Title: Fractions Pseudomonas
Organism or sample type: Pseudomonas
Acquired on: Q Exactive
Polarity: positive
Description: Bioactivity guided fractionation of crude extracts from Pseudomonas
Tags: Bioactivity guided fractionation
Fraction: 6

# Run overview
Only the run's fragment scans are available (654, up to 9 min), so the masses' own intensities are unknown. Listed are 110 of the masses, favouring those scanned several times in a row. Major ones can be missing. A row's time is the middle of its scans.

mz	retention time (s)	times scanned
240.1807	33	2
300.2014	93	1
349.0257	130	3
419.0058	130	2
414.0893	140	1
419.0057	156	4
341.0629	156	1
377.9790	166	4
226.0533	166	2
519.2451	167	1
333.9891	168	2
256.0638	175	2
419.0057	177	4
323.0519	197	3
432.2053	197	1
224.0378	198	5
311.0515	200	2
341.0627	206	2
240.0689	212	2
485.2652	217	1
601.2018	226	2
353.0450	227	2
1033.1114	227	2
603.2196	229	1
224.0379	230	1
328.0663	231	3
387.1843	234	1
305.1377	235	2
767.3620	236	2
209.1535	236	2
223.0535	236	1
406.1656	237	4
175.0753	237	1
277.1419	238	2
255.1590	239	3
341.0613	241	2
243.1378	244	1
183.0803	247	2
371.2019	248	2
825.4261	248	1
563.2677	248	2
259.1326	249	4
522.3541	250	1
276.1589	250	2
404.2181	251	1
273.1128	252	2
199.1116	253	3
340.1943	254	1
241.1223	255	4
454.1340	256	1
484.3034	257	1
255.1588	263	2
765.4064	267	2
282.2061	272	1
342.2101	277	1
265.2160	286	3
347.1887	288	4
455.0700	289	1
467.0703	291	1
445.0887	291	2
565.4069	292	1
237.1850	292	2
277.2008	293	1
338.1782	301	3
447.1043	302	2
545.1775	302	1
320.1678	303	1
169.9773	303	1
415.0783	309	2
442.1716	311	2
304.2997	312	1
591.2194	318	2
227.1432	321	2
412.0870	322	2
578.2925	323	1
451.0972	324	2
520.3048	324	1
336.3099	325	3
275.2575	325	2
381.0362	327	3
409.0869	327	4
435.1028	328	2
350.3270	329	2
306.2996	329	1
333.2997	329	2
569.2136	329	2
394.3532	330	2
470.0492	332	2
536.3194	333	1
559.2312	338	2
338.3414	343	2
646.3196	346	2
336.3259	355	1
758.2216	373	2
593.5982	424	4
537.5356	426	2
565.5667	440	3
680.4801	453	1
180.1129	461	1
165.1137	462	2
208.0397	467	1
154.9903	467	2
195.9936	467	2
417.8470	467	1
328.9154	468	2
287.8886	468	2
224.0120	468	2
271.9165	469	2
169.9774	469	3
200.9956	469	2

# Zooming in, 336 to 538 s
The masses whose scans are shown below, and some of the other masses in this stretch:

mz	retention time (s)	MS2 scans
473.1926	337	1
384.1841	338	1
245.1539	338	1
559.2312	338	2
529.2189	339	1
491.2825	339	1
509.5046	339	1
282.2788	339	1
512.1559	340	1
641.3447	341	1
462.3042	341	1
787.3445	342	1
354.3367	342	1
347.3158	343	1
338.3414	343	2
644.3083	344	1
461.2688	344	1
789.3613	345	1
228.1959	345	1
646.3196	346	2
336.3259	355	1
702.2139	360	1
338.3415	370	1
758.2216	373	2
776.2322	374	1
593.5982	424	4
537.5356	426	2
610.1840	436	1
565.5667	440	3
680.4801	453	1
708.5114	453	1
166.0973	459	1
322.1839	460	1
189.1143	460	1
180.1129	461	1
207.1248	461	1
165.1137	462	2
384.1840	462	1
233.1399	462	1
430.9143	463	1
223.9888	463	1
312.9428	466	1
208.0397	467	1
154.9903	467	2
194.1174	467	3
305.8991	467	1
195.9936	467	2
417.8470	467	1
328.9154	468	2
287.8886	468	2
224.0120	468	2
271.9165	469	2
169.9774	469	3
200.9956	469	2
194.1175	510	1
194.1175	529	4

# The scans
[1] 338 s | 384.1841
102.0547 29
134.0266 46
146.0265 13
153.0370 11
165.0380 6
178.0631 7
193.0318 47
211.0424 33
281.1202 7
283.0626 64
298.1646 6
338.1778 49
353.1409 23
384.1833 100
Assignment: Ion formula probably C19H30NO5S+. (p = 0.65).
Peak formulas, by exact mass:
  102.0547 C4H8NO2+
  134.0266 C4H8NO2S+
  146.0265 C5H8NO2S+
  153.0370 C8H9OS+
  178.0631 C10H10O3+•
  193.0318 C10H9O2S+ (loss of C9H21NO3)
  211.0424 C10H11O3S+ (loss of C9H19NO2)
  281.1202 C15H21O3S+ (loss of C4H9NO2)
  283.0626 C13H15O5S+ (loss of C6H15N)
  298.1646 C15H24NO5+ (loss of C4H6S)
  338.1778 C18H28NO3S+ (loss of CH2O2)
  353.1409 C18H25O5S+ (loss of CH5N)
  384.1833 C19H30NO5S+ (precursor)

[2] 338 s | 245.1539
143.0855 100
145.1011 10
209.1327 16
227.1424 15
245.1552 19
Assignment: Ion formula C16H21O2+; adduct and structure open. (p = 1.00).
Peak formulas, by exact mass:
  143.0855 C11H11+ (loss of C5H10O2)
  145.1011 C11H13+ (loss of C5H8O2)
  209.1327 C16H17+ (loss of 2 H2O)
  227.1424 C16H19O+ (loss of H2O)
  245.1552 C16H21O2+ (precursor)

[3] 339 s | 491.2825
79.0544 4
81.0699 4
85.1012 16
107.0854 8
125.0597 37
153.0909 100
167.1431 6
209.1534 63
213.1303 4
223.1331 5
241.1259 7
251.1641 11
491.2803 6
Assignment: Candidate ion formulas, none certain: C28H43O5S+ 0.38. Fragments with one fitting formula: 167.1431 C11H19O+, 125.0597 C7H9O2+, 107.0854 C8H11+, 85.1012 C6H13+.

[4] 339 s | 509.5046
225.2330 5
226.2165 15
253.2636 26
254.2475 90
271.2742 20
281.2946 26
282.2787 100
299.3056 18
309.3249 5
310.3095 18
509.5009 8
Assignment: C32H65N2O2+; most likely C32H64N2O2 as [M+H]+. No structure assigned. (p = 0.94). Class: Fatty Acyls.
Peak formulas, by exact mass:
  225.2330 C14H29N2+
  226.2165 C14H28NO+
  253.2636 C16H33N2+
  254.2475 C16H32NO+
  271.2742 C16H35N2O+
  281.2946 C18H37N2+
  282.2787 C18H36NO+
  299.3056 C18H39N2O+
  309.3249 C20H41N2+
  310.3095 C20H40NO+ (loss of C12H25NO)
  509.5009 C32H65N2O2+ (precursor)
Structure candidates for C32H64N2O2 [M+H]+, most likely first:
  N-[2-(tetradecanoylamino)ethyl]hexadecanamide, CCCCCCCCCCCCCCCC(=O)NCCNC(=O)CCCCCCCCCCCCC, p=0.50
  something else, p=0.50

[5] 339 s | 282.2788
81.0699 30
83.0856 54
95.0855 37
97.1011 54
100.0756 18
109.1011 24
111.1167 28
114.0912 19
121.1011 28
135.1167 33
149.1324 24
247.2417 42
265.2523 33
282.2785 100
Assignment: Ion formula C18H36NO+; adduct and structure open. (p = 1.00).
Peak formulas, by exact mass:
  81.0699 C6H9+
  83.0856 C6H11+ (loss of C12H25NO)
  95.0855 C7H11+ (loss of C11H25NO)
  97.1011 C7H13+ (loss of C11H23NO)
  100.0756 C5H10NO+ (loss of C13H26)
  109.1011 C8H13+ (loss of C10H23NO)
  111.1167 C8H15+ (loss of C10H21NO)
  114.0912 C6H12NO+ (loss of C12H24)
  121.1011 C9H13+
  135.1167 C10H15+
  149.1324 C11H17+
  247.2417 C18H31+ (loss of H2O + NH3)
  265.2523 C18H33O+ (loss of NH3)
  282.2785 C18H36NO+ (precursor)

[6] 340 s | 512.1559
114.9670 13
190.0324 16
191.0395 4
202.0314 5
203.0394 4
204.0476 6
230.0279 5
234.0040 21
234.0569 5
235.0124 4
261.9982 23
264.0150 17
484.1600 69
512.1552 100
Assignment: Candidate ion formulas, none certain: C27H30NO5S2+ 0.09. Mass differences fit CO to 484.1600.

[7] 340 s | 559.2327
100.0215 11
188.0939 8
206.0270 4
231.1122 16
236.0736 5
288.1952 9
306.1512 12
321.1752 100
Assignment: Candidate ion formulas, none certain: C25H39N2O10S+ 0.09.

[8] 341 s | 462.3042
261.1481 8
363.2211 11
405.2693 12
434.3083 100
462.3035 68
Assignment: Candidate ion formulas, none certain: C27H44NO3S+ 0.38. Mass differences fit CO to 434.3083.

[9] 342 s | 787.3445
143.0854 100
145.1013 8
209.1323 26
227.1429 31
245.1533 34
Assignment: Fragments with one fitting formula: 145.1013 C11H13+, 143.0854 C11H11+.

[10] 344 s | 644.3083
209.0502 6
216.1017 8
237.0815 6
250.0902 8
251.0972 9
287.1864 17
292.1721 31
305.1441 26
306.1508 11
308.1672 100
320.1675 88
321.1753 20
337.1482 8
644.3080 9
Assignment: Candidate ion formulas, none certain: C35H50NO6S2+ 0.24.

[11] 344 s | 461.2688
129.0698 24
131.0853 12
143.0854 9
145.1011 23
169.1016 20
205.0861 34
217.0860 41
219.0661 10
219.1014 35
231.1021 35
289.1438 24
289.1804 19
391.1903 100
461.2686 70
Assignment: Candidate ion formulas, none certain: C30H37O4+ 0.90. Under C30H37O4+: assigned ions: 391.1903 C25H27O4+, 289.1804 C18H25O3+, 289.1438 C17H21O4+, 231.1021 C14H15O3+, 219.1014 C13H15O3+, 219.0661 C12H11O4+, 217.0860 C13H13O3+, 205.0861 C12H13O3+, 169.1016 C13H13+, 145.1011 C11H13+, 143.0854 C11H11+, 131.0853 C10H11+, 129.0698 C10H9+.

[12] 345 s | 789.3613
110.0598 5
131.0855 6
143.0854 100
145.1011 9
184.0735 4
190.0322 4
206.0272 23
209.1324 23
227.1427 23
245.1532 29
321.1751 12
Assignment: Fragments with one fitting formula: 145.1011 C11H13+, 143.0854 C11H11+, 131.0855 C10H11+.

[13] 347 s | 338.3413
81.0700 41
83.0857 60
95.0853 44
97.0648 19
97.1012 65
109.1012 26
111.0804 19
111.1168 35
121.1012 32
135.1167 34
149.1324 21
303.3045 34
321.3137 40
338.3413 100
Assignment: Ion formula C22H44NO+; adduct and structure open. (p = 1.00). Class: Fatty Acyls.
Peak formulas, by exact mass:
  81.0700 C6H9+
  83.0857 C6H11+
  95.0853 C7H11+
  97.0648 C6H9O+
  97.1012 C7H13+
  109.1012 C8H13+
  111.0804 C7H11O+
  111.1168 C8H15+
  121.1012 C9H13+
  135.1167 C10H15+
  149.1324 C11H17+
  303.3045 C22H39+ (loss of H2O + NH3)
  321.3137 C22H41O+ (loss of NH3)
  338.3413 C22H44NO+ (precursor)

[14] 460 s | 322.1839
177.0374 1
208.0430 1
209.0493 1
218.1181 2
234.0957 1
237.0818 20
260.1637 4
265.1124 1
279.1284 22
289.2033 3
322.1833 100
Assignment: Ion formula probably C18H28NO2S+. (p = 0.53).
Peak formulas, by exact mass:
  177.0374 C10H9OS+ (loss of C8H19NO)
  208.0430 C10H10NO2S+ (loss of C8H18)
  218.1181 C13H16NO2+ (loss of C5H12S)
  234.0957 C13H16NOS+ (loss of C5H12O)
  237.0818 C12H15NO2S+•
  260.1637 C16H22NO2+ (loss of C2H6S)
  279.1284 C15H21NO2S+•
  289.2033 C18H27NO2+•
  322.1833 C18H28NO2S+ (precursor)

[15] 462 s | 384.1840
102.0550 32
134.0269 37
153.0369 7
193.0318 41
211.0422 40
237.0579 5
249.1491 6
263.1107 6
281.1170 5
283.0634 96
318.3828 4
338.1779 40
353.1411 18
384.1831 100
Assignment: Ion formula probably C19H30NO5S+. (p = 0.65).
Peak formulas, by exact mass:
  102.0550 C4H8NO2+
  134.0269 C4H8NO2S+
  153.0369 C8H9OS+
  193.0318 C10H9O2S+ (loss of C9H21NO3)
  211.0422 C10H11O3S+ (loss of C9H19NO2)
  237.0579 C12H13O3S+ (loss of C7H17NO2)
  249.1491 C15H21O3+ (loss of C4H9NO2S)
  263.1107 C15H19O2S+ (loss of C4H11NO3)
  283.0634 C13H15O5S+ (loss of C6H15N)
  338.1779 C18H28NO3S+ (loss of CH2O2)
  353.1411 C18H25O5S+ (loss of CH5N)
  384.1831 C19H30NO5S+ (precursor)

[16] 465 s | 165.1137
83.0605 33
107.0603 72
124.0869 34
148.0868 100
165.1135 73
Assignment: Ion formula C8H13N4+; adduct and structure open. (p = 1.00).
Peak formulas, by exact mass:
  83.0605 C4H7N2+ (loss of C4H6N2)
  107.0603 C6H7N2+ (loss of C2H6N2)
  124.0869 C6H10N3+ (loss of C2H3N)
  148.0868 C8H10N3+ (loss of NH3)
  165.1135 C8H13N4+ (precursor)

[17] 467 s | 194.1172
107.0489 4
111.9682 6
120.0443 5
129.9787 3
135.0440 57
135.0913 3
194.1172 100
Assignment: Ion formula C11H16NO2+; adduct and structure open. (p = 1.00).
Peak formulas, by exact mass:
  107.0489 C7H7O+ (loss of C4H9NO)
  120.0443 C7H6NO+ (loss of C4H10O)
  135.0440 C8H7O2+ (loss of C3H9N)
  194.1172 C11H16NO2+ (precursor)
Structure candidates for C11H16NO2 [M]+, most likely first:
  (4-carboxyphenyl)methyl-trimethylazanium, C[N+](C)(C)Cc1ccc(C(=O)O)cc1, p=0.37
  something else, p=0.63

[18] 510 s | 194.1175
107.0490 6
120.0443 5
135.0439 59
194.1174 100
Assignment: Ion formula C11H16NO2+; adduct and structure open. (p = 0.99).
Peak formulas, by exact mass:
  107.0490 C7H7O+ (loss of C4H9NO)
  120.0443 C7H6NO+ (loss of C4H10O)
  135.0439 C8H7O2+ (loss of C3H9N)
  194.1174 C11H16NO2+ (precursor)

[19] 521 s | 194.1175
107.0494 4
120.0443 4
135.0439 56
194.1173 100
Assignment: Ion formula C11H16NO2+; adduct and structure open. (p = 0.99).
Peak formulas, by exact mass:
  107.0494 C7H7O+ (loss of C4H9NO)
  120.0443 C7H6NO+ (loss of C4H10O)
  135.0439 C8H7O2+ (loss of C3H9N)
  194.1173 C11H16NO2+ (precursor)

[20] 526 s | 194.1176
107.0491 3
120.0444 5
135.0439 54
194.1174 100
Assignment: Ion formula C11H16NO2+; adduct and structure open. (p = 0.99).
Peak formulas, by exact mass:
  107.0491 C7H7O+ (loss of C4H9NO)
  120.0444 C7H6NO+ (loss of C4H10O)
  135.0439 C8H7O2+ (loss of C3H9N)
  194.1174 C11H16NO2+ (precursor)

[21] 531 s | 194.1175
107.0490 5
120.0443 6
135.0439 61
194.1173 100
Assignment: Ion formula C11H16NO2+; adduct and structure open. (p = 0.99).
Peak formulas, by exact mass:
  107.0490 C7H7O+ (loss of C4H9NO)
  120.0443 C7H6NO+ (loss of C4H10O)
  135.0439 C8H7O2+ (loss of C3H9N)
  194.1173 C11H16NO2+ (precursor)

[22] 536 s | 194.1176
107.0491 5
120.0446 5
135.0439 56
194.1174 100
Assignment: Ion formula C11H16NO2+; adduct and structure open. (p = 0.99).
Peak formulas, by exact mass:
  107.0491 C7H7O+ (loss of C4H9NO)
  120.0446 C7H6NO+ (loss of C4H10O)
  135.0439 C8H7O2+ (loss of C3H9N)
  194.1174 C11H16NO2+ (precursor)

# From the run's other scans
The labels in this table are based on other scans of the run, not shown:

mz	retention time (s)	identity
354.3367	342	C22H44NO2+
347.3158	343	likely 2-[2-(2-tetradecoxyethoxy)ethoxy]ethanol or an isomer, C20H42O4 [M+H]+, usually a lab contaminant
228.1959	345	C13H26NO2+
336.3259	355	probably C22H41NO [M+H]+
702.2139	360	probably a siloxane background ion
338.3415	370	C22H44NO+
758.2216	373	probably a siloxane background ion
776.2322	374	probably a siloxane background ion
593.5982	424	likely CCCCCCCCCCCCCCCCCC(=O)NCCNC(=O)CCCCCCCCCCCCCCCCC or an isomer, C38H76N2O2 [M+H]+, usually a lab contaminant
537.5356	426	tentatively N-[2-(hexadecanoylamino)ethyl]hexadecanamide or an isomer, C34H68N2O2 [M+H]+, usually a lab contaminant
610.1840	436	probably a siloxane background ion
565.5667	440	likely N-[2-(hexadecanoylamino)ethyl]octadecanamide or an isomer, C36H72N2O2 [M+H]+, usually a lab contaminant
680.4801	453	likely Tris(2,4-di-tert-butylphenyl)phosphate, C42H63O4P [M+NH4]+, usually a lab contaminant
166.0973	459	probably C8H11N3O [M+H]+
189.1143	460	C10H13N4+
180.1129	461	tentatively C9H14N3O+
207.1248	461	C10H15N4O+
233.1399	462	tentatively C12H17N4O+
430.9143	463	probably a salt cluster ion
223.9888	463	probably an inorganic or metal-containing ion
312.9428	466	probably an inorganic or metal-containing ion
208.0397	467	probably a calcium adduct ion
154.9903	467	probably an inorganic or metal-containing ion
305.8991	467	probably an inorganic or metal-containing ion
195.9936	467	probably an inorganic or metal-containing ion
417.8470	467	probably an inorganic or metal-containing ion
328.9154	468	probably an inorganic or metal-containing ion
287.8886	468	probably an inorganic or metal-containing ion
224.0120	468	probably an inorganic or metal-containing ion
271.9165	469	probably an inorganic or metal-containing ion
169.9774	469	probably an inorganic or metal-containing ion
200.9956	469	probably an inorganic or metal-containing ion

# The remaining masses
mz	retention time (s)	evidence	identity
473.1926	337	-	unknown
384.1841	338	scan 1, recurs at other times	tentatively C19H30NO5S+ (perhaps background, or a peak's tail)
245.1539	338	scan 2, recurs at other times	C16H21O2+ (perhaps background, or a peak's tail)
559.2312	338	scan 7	unknown
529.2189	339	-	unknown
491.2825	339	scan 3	unknown
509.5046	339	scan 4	probably C32H64N2O2 [M+H]+
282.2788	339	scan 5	C18H36NO+
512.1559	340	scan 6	unknown
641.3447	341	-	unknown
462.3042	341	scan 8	unknown
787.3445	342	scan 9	unknown
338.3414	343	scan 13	C22H44NO+
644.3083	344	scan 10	unknown
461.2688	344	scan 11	unknown
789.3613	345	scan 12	unknown
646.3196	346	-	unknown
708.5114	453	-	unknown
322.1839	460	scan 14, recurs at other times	tentatively C18H28NO2S+ (perhaps background, or a peak's tail)
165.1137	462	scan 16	C8H13N4+
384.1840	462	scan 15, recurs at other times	tentatively C19H30NO5S+ (perhaps background, or a peak's tail)
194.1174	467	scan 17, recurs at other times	C11H16NO2+ (perhaps background, or a peak's tail)
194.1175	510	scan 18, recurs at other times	C11H16NO2+ (perhaps background, or a peak's tail)
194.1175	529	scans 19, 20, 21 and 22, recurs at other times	C11H16NO2+ (perhaps background, or a peak's tail)